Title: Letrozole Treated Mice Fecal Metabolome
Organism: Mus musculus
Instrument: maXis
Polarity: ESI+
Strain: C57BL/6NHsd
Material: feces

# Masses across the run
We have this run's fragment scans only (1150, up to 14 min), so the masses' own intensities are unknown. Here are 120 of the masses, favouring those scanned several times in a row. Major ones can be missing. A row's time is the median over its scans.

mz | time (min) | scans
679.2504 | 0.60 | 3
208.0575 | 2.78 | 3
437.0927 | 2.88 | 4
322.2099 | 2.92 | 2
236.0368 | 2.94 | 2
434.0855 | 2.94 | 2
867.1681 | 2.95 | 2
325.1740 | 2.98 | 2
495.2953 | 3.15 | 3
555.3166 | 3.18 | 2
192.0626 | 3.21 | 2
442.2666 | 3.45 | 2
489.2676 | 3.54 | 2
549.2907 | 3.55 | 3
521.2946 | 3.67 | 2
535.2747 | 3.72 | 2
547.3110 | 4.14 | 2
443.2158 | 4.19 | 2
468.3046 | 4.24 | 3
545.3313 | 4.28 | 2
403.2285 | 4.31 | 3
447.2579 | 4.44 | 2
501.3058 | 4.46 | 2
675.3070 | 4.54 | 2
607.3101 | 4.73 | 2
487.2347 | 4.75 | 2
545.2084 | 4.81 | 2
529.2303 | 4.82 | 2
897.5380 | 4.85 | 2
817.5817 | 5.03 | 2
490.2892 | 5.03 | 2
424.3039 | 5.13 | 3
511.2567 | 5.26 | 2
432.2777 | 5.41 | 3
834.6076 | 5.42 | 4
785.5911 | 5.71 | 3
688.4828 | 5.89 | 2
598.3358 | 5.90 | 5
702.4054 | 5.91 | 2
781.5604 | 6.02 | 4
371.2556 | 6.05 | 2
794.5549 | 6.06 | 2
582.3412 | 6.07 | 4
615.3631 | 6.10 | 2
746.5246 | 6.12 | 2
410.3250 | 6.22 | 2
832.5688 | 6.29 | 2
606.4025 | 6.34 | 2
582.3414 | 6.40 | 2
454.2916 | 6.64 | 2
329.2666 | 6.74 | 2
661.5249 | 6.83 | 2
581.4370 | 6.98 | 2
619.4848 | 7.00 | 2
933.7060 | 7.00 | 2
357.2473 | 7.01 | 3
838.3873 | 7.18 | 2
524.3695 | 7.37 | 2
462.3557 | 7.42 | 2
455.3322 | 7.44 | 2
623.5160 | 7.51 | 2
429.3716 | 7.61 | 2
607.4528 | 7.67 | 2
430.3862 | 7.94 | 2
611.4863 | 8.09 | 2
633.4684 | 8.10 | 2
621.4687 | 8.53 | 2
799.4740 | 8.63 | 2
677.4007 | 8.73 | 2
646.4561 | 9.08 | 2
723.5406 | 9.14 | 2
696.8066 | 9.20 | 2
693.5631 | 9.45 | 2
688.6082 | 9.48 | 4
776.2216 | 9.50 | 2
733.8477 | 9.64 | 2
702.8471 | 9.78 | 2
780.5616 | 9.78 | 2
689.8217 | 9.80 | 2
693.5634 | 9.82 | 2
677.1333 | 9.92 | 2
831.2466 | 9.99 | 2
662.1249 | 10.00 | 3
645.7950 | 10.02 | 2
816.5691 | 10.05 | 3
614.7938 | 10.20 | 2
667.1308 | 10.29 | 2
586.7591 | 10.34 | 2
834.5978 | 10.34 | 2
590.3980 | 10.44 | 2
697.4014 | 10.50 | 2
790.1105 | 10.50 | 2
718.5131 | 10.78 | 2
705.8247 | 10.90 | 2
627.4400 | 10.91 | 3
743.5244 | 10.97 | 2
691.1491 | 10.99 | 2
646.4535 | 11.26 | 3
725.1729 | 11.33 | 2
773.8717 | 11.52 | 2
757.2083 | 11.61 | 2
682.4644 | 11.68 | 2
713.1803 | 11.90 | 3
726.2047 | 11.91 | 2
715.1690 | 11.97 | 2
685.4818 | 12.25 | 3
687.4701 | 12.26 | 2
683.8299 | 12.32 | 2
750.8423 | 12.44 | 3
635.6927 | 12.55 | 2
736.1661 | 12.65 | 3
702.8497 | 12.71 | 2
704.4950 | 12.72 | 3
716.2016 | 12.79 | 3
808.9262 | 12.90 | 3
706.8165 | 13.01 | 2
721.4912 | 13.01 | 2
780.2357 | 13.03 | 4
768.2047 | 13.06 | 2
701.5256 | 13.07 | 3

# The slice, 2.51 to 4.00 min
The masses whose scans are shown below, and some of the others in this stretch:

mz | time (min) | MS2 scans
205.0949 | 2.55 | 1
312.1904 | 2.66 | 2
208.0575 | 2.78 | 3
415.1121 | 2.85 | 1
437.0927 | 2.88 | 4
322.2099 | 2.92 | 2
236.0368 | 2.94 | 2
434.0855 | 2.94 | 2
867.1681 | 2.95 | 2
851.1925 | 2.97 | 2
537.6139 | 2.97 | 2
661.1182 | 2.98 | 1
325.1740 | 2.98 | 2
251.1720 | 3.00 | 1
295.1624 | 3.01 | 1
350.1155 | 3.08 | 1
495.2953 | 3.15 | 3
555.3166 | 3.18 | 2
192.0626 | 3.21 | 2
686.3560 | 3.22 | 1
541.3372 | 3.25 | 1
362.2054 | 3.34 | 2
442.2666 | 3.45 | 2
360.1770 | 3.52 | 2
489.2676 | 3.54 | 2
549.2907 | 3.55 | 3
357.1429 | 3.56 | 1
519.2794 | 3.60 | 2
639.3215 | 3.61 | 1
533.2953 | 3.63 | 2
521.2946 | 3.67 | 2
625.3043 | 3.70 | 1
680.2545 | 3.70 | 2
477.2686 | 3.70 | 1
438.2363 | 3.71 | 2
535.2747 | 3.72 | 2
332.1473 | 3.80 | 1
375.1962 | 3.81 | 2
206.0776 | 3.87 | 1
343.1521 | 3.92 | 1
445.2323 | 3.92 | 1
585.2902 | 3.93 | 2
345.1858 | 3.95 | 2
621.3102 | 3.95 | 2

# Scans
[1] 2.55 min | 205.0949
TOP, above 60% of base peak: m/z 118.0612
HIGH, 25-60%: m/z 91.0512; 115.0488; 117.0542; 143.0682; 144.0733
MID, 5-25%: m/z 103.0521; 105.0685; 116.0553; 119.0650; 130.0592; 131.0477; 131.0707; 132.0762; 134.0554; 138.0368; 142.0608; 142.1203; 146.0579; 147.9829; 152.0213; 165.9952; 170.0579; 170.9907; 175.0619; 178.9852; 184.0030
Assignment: Small ions: 115.0488 C4H7N2O2+, 105.0685 C8H9+. No confident formula. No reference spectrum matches.

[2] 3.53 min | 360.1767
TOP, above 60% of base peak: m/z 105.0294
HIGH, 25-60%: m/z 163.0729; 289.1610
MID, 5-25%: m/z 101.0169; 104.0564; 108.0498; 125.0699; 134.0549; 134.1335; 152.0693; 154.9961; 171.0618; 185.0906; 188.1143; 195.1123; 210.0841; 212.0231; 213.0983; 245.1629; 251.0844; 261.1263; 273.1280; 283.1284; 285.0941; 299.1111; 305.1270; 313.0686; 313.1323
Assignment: Tentative composition C20H26NO5+. A better scan would help confirm this. Some main peaks are unassigned, so the spectrum may be mixed.

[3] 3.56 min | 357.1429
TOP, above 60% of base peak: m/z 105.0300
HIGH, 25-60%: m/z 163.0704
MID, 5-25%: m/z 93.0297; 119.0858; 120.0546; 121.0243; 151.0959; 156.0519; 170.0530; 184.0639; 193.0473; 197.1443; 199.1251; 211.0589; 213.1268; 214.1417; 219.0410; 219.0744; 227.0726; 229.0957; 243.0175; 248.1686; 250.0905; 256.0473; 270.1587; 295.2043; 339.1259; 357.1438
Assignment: Tentative composition C19H21N2O5+. A better scan would help confirm this.

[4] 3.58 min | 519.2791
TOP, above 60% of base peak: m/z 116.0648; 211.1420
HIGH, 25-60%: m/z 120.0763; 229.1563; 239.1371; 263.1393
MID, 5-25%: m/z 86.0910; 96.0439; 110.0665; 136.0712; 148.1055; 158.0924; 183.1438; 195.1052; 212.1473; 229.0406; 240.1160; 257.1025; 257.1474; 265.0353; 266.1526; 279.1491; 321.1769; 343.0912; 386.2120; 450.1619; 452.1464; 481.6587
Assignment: Ion C26H39N4O7+, likely [M+H]+ of C26H38N4O7; structure open. (p = 0.89).
Annotated peaks: m/z 96.0439 C5H6NO+; m/z 120.0763 C3H10N3O2+; m/z 148.1055 C5H14N3O2+; m/z 211.1420 C11H19N2O2+; m/z 229.1563 C16H21O+; m/z 239.1371 C12H19N2O3+; m/z 240.1160 C7H18N3O6+; m/z 257.1474 C12H21N2O4+; m/z 263.1393 C19H19O+; m/z 266.1526 C18H20NO+; m/z 321.1769 C17H25N2O4+; m/z 386.2120 C19H32NO7+

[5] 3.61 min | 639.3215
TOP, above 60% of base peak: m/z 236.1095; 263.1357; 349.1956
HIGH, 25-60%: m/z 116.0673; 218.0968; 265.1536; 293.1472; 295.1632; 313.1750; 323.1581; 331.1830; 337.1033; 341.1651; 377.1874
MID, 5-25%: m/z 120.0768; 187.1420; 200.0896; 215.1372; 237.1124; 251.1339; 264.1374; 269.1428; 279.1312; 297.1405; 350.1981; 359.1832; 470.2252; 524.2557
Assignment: Ion C30H47N4O11+, likely [M+H]+ of C30H46N4O11; structure open. (p = 0.89). Likely class: Carboxylic acids and derivatives.
Candidates for C30H46N4O11 [M+H]+, with the chance of each: CC(C)CC(NC(=O)C(NCC(=O)C(O)C(O)C(O)CO)C(C)O)C(=O)NC(Cc1ccccc1)C(=O)N1CCCC1C(=O)O (in silico): 9%; CCC(C)C(NC(=O)C(NCC(=O)C(O)C(O)C(O)CO)C(C)O)C(=O)NC(Cc1ccccc1)C(=O)N1CCCC1C(=O)O (in silico): 9%; none of these: 82%
Annotated peaks: m/z 187.1420 C9H19N2O2+; m/z 200.0896 C9H14NO4+; m/z 215.1372 C10H19N2O3+; m/z 236.1095 C9H18NO6+; m/z 263.1357 C14H19N2O3+; m/z 269.1428 C8H21N4O6+; m/z 279.1312 C14H19N2O4+; m/z 293.1472 C15H21N2O4+; m/z 295.1632 C15H23N2O4+; m/z 297.1405 C14H21N2O5+; m/z 323.1581 C16H23N2O5+; m/z 331.1830 C15H27N2O6+; m/z 359.1832 C21H27O5+; m/z 377.1874 C16H29N2O8+; m/z 470.2252 C27H34O7+•; m/z 524.2557 C25H38N3O9+

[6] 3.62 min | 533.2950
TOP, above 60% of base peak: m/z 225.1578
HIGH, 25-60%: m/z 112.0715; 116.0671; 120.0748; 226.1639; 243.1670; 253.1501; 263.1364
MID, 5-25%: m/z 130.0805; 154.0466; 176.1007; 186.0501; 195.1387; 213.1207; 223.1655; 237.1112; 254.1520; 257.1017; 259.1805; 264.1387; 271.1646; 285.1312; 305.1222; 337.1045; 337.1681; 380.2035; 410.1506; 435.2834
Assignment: Ion C27H41N4O7+, likely [M+H]+ of C27H40N4O7; structure open. A better scan would help confirm this. (p = 0.84).
Annotated peaks: m/z 120.0748 C3H10N3O2+; m/z 176.1007 C6H14N3O3+; m/z 213.1207 C10H17N2O3+; m/z 225.1578 C12H21N2O2+; m/z 243.1670 C12H23N2O3+; m/z 253.1501 C13H21N2O3+; m/z 263.1364 C14H19N2O3+; m/z 305.1222 C14H17N4O4+; m/z 337.1681 C12H25N4O7+; m/z 380.2035 C20H30NO6+; m/z 435.2834 C24H39N2O5+ loss of C3H2N2O2

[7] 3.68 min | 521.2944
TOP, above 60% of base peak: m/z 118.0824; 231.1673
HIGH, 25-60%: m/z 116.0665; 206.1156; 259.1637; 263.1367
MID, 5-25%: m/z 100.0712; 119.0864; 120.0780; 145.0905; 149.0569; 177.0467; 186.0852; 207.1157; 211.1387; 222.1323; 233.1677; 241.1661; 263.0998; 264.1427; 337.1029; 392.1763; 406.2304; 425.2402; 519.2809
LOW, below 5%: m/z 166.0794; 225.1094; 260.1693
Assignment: Tentative composition C26H41N4O7+. (p = 0.66).
Annotated peaks: m/z 166.0794 C4H12N3O4+; m/z 186.0852 C7H12N3O3+; m/z 206.1156 C12H16NO2+; m/z 207.1157 C16H15+; m/z 211.1387 C6H19N4O4+; m/z 222.1323 C9H20NO5+; m/z 231.1673 C11H23N2O3+; m/z 241.1661 C16H21N2+; m/z 259.1637 C12H23N2O4+; m/z 263.0998 C13H15N2O4+; m/z 263.1367 C14H19N2O3+; m/z 392.1763 C19H26N3O6+; m/z 406.2304 C21H32N3O5+; m/z 425.2402 C25H33N2O4+

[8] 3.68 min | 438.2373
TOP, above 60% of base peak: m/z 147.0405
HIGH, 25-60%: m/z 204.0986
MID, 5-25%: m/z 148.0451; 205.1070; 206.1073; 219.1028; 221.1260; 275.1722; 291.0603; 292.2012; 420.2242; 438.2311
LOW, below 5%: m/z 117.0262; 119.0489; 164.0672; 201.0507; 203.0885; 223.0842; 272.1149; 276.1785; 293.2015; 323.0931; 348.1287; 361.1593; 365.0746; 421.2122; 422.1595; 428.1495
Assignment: Likely Dicoumaroyl Spermidine, O=C(C=Cc1ccc(O)cc1)NCCCCNCCCNC(=O)C=Cc1ccc(O)cc1 (C25H31N3O4, [M+H]+). (p = 0.74).
Candidates for C25H31N3O4 [M+H]+, with the chance of each: Dicoumaroyl Spermidine, O=C(C=Cc1ccc(O)cc1)NCCCCNCCCNC(=O)C=Cc1ccc(O)cc1: 74%; O=C1CC(c2ccc(O)cc2)NCCCN(C(=O)C=Cc2ccc(O)cc2)CCCCN1: 7%; none of these: 19%
Annotated peaks: m/z 147.0405 C7H5N3O+•; m/z 204.0986 C12H14NO2+; m/z 221.1260 C12H17N2O2+; m/z 275.1722 C16H23N2O2+; m/z 292.2012 C21H26N+; m/z 420.2242 C25H30N3O3+ loss of H2O; m/z 438.2311 precursor

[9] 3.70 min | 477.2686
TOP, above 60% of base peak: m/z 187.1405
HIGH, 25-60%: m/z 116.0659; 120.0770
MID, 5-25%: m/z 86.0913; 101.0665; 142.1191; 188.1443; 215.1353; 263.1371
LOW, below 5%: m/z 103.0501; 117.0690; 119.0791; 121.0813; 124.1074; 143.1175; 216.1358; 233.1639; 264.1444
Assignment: Tentative composition C24H37N4O6+. A better scan would help confirm this. Some main peaks are unassigned, so the spectrum may be mixed.

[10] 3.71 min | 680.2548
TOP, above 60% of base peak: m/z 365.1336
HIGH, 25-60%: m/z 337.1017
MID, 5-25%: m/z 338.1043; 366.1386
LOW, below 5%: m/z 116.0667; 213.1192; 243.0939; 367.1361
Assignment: Ranked ion formulas (unconfirmed): C32H42NO15+, score 0.35. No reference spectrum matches.

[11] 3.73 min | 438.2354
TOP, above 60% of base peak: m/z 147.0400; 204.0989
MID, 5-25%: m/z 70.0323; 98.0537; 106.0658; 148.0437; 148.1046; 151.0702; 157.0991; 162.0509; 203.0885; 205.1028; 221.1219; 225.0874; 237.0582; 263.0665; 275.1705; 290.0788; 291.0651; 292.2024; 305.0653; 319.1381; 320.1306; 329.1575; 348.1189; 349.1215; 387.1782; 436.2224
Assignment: Likely Dicoumaroyl Spermidine, O=C(C=Cc1ccc(O)cc1)NCCCCNCCCNC(=O)C=Cc1ccc(O)cc1 (C25H31N3O4, [M+H]+). (p = 0.79).
Candidates for C25H31N3O4 [M+H]+, with the chance of each: Dicoumaroyl Spermidine, O=C(C=Cc1ccc(O)cc1)NCCCCNCCCNC(=O)C=Cc1ccc(O)cc1: 79%; none of these: 21%
Annotated peaks: m/z 147.0400 C7H5N3O+•; m/z 151.0702 C4H11N2O4+; m/z 157.0991 C12H13+; m/z 204.0989 C12H14NO2+; m/z 263.0665 C17H11O3+; m/z 275.1705 C16H23N2O2+; m/z 292.2024 C21H26N+

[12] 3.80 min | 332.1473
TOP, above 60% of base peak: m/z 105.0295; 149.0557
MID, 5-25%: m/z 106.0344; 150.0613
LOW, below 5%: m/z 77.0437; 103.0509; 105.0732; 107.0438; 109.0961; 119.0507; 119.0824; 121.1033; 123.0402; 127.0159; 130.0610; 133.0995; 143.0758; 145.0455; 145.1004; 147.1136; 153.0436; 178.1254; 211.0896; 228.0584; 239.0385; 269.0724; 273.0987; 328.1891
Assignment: Tentative composition C18H22NO5+. This ion alone may not settle the call. Some main peaks are unassigned, so the spectrum may be mixed.

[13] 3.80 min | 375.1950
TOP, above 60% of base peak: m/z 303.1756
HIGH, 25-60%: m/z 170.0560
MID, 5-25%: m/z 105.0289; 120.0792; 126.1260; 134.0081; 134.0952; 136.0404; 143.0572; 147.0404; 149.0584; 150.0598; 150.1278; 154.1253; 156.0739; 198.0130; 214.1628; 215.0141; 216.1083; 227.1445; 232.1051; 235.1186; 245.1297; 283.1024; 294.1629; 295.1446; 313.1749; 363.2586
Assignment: Small ions: 134.0952 C9H12N+, 126.1260 C8H16N+, 120.0792 C8H10N+. No confident formula. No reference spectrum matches.

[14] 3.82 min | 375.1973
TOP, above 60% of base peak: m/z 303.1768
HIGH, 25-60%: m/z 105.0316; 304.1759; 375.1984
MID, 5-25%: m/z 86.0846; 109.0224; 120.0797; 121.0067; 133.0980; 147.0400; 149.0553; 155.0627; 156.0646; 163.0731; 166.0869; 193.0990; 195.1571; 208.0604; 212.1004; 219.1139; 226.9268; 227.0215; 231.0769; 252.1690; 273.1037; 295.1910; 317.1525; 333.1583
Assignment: Small ions: 156.0646 C7H10NO3+, 120.0797 C8H10N+. No confident formula. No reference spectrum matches.

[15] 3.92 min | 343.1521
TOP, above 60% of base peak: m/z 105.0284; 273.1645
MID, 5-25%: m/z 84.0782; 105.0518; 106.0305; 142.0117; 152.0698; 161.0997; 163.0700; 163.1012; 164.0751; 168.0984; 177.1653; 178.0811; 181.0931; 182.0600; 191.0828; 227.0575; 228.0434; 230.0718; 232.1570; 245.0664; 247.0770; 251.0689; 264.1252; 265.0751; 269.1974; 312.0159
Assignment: The ion is C20H23O5+. A better scan would help confirm this. Some main peaks are unassigned, so the spectrum may be mixed.

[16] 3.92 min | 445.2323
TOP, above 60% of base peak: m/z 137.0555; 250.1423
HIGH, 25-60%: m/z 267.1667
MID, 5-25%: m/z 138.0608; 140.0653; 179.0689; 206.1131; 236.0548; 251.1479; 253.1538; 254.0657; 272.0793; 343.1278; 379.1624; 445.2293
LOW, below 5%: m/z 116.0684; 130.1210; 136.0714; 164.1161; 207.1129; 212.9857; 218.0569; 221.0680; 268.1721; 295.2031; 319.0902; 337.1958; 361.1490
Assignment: The ion is C24H33N2O6+. (p = 0.99). Likely class: Phenols.
Annotated peaks: m/z 116.0684 C5H10NO2+; m/z 130.1210 C7H16NO+; m/z 179.0689 C10H11O3+; m/z 250.1423 C14H20NO3+; m/z 267.1667 C14H23N2O3+; m/z 319.0902 C15H15N2O6+; m/z 379.1624 C22H23N2O4+; m/z 445.2293 precursor

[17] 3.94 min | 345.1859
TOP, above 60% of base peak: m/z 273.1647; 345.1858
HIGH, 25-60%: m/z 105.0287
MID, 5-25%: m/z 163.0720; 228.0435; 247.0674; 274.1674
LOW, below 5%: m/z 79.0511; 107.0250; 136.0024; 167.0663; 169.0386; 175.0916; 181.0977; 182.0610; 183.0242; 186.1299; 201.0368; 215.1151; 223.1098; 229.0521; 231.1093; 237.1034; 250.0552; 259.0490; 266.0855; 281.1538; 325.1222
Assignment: Ion C15H30NaO7+, likely [M+Na]+ of C15H30O7; structure open. A better scan would help confirm this. (p = 0.91).
Candidates for C15H30O7 [M+Na]+, with the chance of each: CCCCOCCOCCOCCOCCOCCC(=O)O: 24%; CC(O)COC(C)COC(C)COC(C)COCCC(=O)O: 6%; CC(O)COC(C)COC(C)COC(C)COC(C)C(=O)O (in silico): 5%; none of these: 65%
Annotated peaks: m/z 273.1647 C12H26NaO5+ loss of C3H4O2; m/z 345.1858 precursor

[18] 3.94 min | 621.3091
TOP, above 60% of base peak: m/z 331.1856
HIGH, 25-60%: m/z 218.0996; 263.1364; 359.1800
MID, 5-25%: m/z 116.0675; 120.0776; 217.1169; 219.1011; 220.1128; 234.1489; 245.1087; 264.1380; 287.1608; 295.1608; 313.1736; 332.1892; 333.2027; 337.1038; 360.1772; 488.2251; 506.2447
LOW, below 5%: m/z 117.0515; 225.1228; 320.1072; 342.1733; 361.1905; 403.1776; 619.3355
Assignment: Ion C30H45N4O10+, likely [M+H]+ of C30H44N4O10; structure open. (p = 0.83).
Annotated peaks: m/z 217.1169 C9H17N2O4+; m/z 218.0996 C9H16NO5+; m/z 263.1364 C14H19N2O3+; m/z 287.1608 C18H23O3+; m/z 295.1608 C15H23N2O4+; m/z 313.1736 C15H25N2O5+; m/z 331.1856 C20H27O4+; m/z 360.1772 C20H26NO5+; m/z 506.2447 C25H36N3O8+

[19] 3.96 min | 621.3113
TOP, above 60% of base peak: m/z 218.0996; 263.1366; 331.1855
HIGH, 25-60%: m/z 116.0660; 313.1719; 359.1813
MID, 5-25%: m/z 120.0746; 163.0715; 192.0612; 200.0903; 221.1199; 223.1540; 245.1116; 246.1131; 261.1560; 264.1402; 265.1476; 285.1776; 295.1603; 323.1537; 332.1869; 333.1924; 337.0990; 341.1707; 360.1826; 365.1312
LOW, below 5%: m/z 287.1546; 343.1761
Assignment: Ion C30H45N4O10+, likely [M+H]+ of C30H44N4O10; structure open. (p = 0.84).
Annotated peaks: m/z 120.0746 C3H10N3O2+; m/z 200.0903 C9H14NO4+; m/z 218.0996 C9H16NO5+; m/z 245.1116 C10H17N2O5+; m/z 261.1560 C15H21N2O2+; m/z 263.1366 C14H19N2O3+; m/z 265.1476 C9H21N4O5+; m/z 285.1776 C14H25N2O4+; m/z 287.1546 C8H23N4O7+; m/z 295.1603 C15H23N2O4+; m/z 313.1719 C15H25N2O5+; m/z 323.1537 C11H23N4O7+; m/z 331.1855 C20H27O4+; m/z 359.1813 C21H27O5+; m/z 365.1312 C17H21N2O7+

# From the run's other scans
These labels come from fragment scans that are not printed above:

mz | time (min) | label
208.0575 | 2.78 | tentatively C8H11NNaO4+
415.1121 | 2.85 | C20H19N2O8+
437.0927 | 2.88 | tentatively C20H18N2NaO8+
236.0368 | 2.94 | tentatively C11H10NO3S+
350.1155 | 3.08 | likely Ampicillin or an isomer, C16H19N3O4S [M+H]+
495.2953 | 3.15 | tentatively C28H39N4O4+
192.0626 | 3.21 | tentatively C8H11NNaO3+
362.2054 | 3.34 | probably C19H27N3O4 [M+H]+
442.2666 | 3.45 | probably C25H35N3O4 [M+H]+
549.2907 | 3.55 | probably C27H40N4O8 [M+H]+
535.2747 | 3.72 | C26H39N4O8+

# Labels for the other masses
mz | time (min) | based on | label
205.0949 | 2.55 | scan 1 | no label
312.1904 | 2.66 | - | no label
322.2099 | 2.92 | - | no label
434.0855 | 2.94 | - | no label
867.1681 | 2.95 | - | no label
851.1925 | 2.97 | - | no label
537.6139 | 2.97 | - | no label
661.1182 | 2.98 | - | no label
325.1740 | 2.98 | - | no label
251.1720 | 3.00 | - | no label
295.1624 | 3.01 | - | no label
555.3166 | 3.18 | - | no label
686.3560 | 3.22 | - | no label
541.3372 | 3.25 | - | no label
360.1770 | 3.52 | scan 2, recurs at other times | tentatively C20H26NO5+ (the spectrum may be mixed) (perhaps background, or a peak's tail)
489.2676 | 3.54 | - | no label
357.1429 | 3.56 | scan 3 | tentatively C19H21N2O5+
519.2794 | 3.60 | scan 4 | probably C26H38N4O7 [M+H]+
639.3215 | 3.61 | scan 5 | probably C30H46N4O11 [M+H]+
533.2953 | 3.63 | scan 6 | probably C27H40N4O7 [M+H]+
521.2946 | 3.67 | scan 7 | tentatively C26H41N4O7+
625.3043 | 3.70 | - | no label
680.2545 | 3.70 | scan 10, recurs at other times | no label (perhaps background, or a peak's tail)
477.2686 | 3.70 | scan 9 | tentatively C24H37N4O6+ (the spectrum may be mixed)
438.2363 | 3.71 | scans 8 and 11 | likely Dicoumaroyl Spermidine, C25H31N3O4 [M+H]+
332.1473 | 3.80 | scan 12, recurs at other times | tentatively C18H22NO5+ (the spectrum may be mixed) (perhaps background, or a peak's tail)
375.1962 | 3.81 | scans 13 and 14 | no label
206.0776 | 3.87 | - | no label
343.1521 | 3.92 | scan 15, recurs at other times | probably C20H23O5+ (the spectrum may be mixed) (perhaps background, or a peak's tail)
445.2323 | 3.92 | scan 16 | C24H33N2O6+
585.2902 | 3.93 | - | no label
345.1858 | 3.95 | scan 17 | probably C15H30O7 [M+Na]+
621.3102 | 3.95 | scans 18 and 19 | probably C30H44N4O10 [M+H]+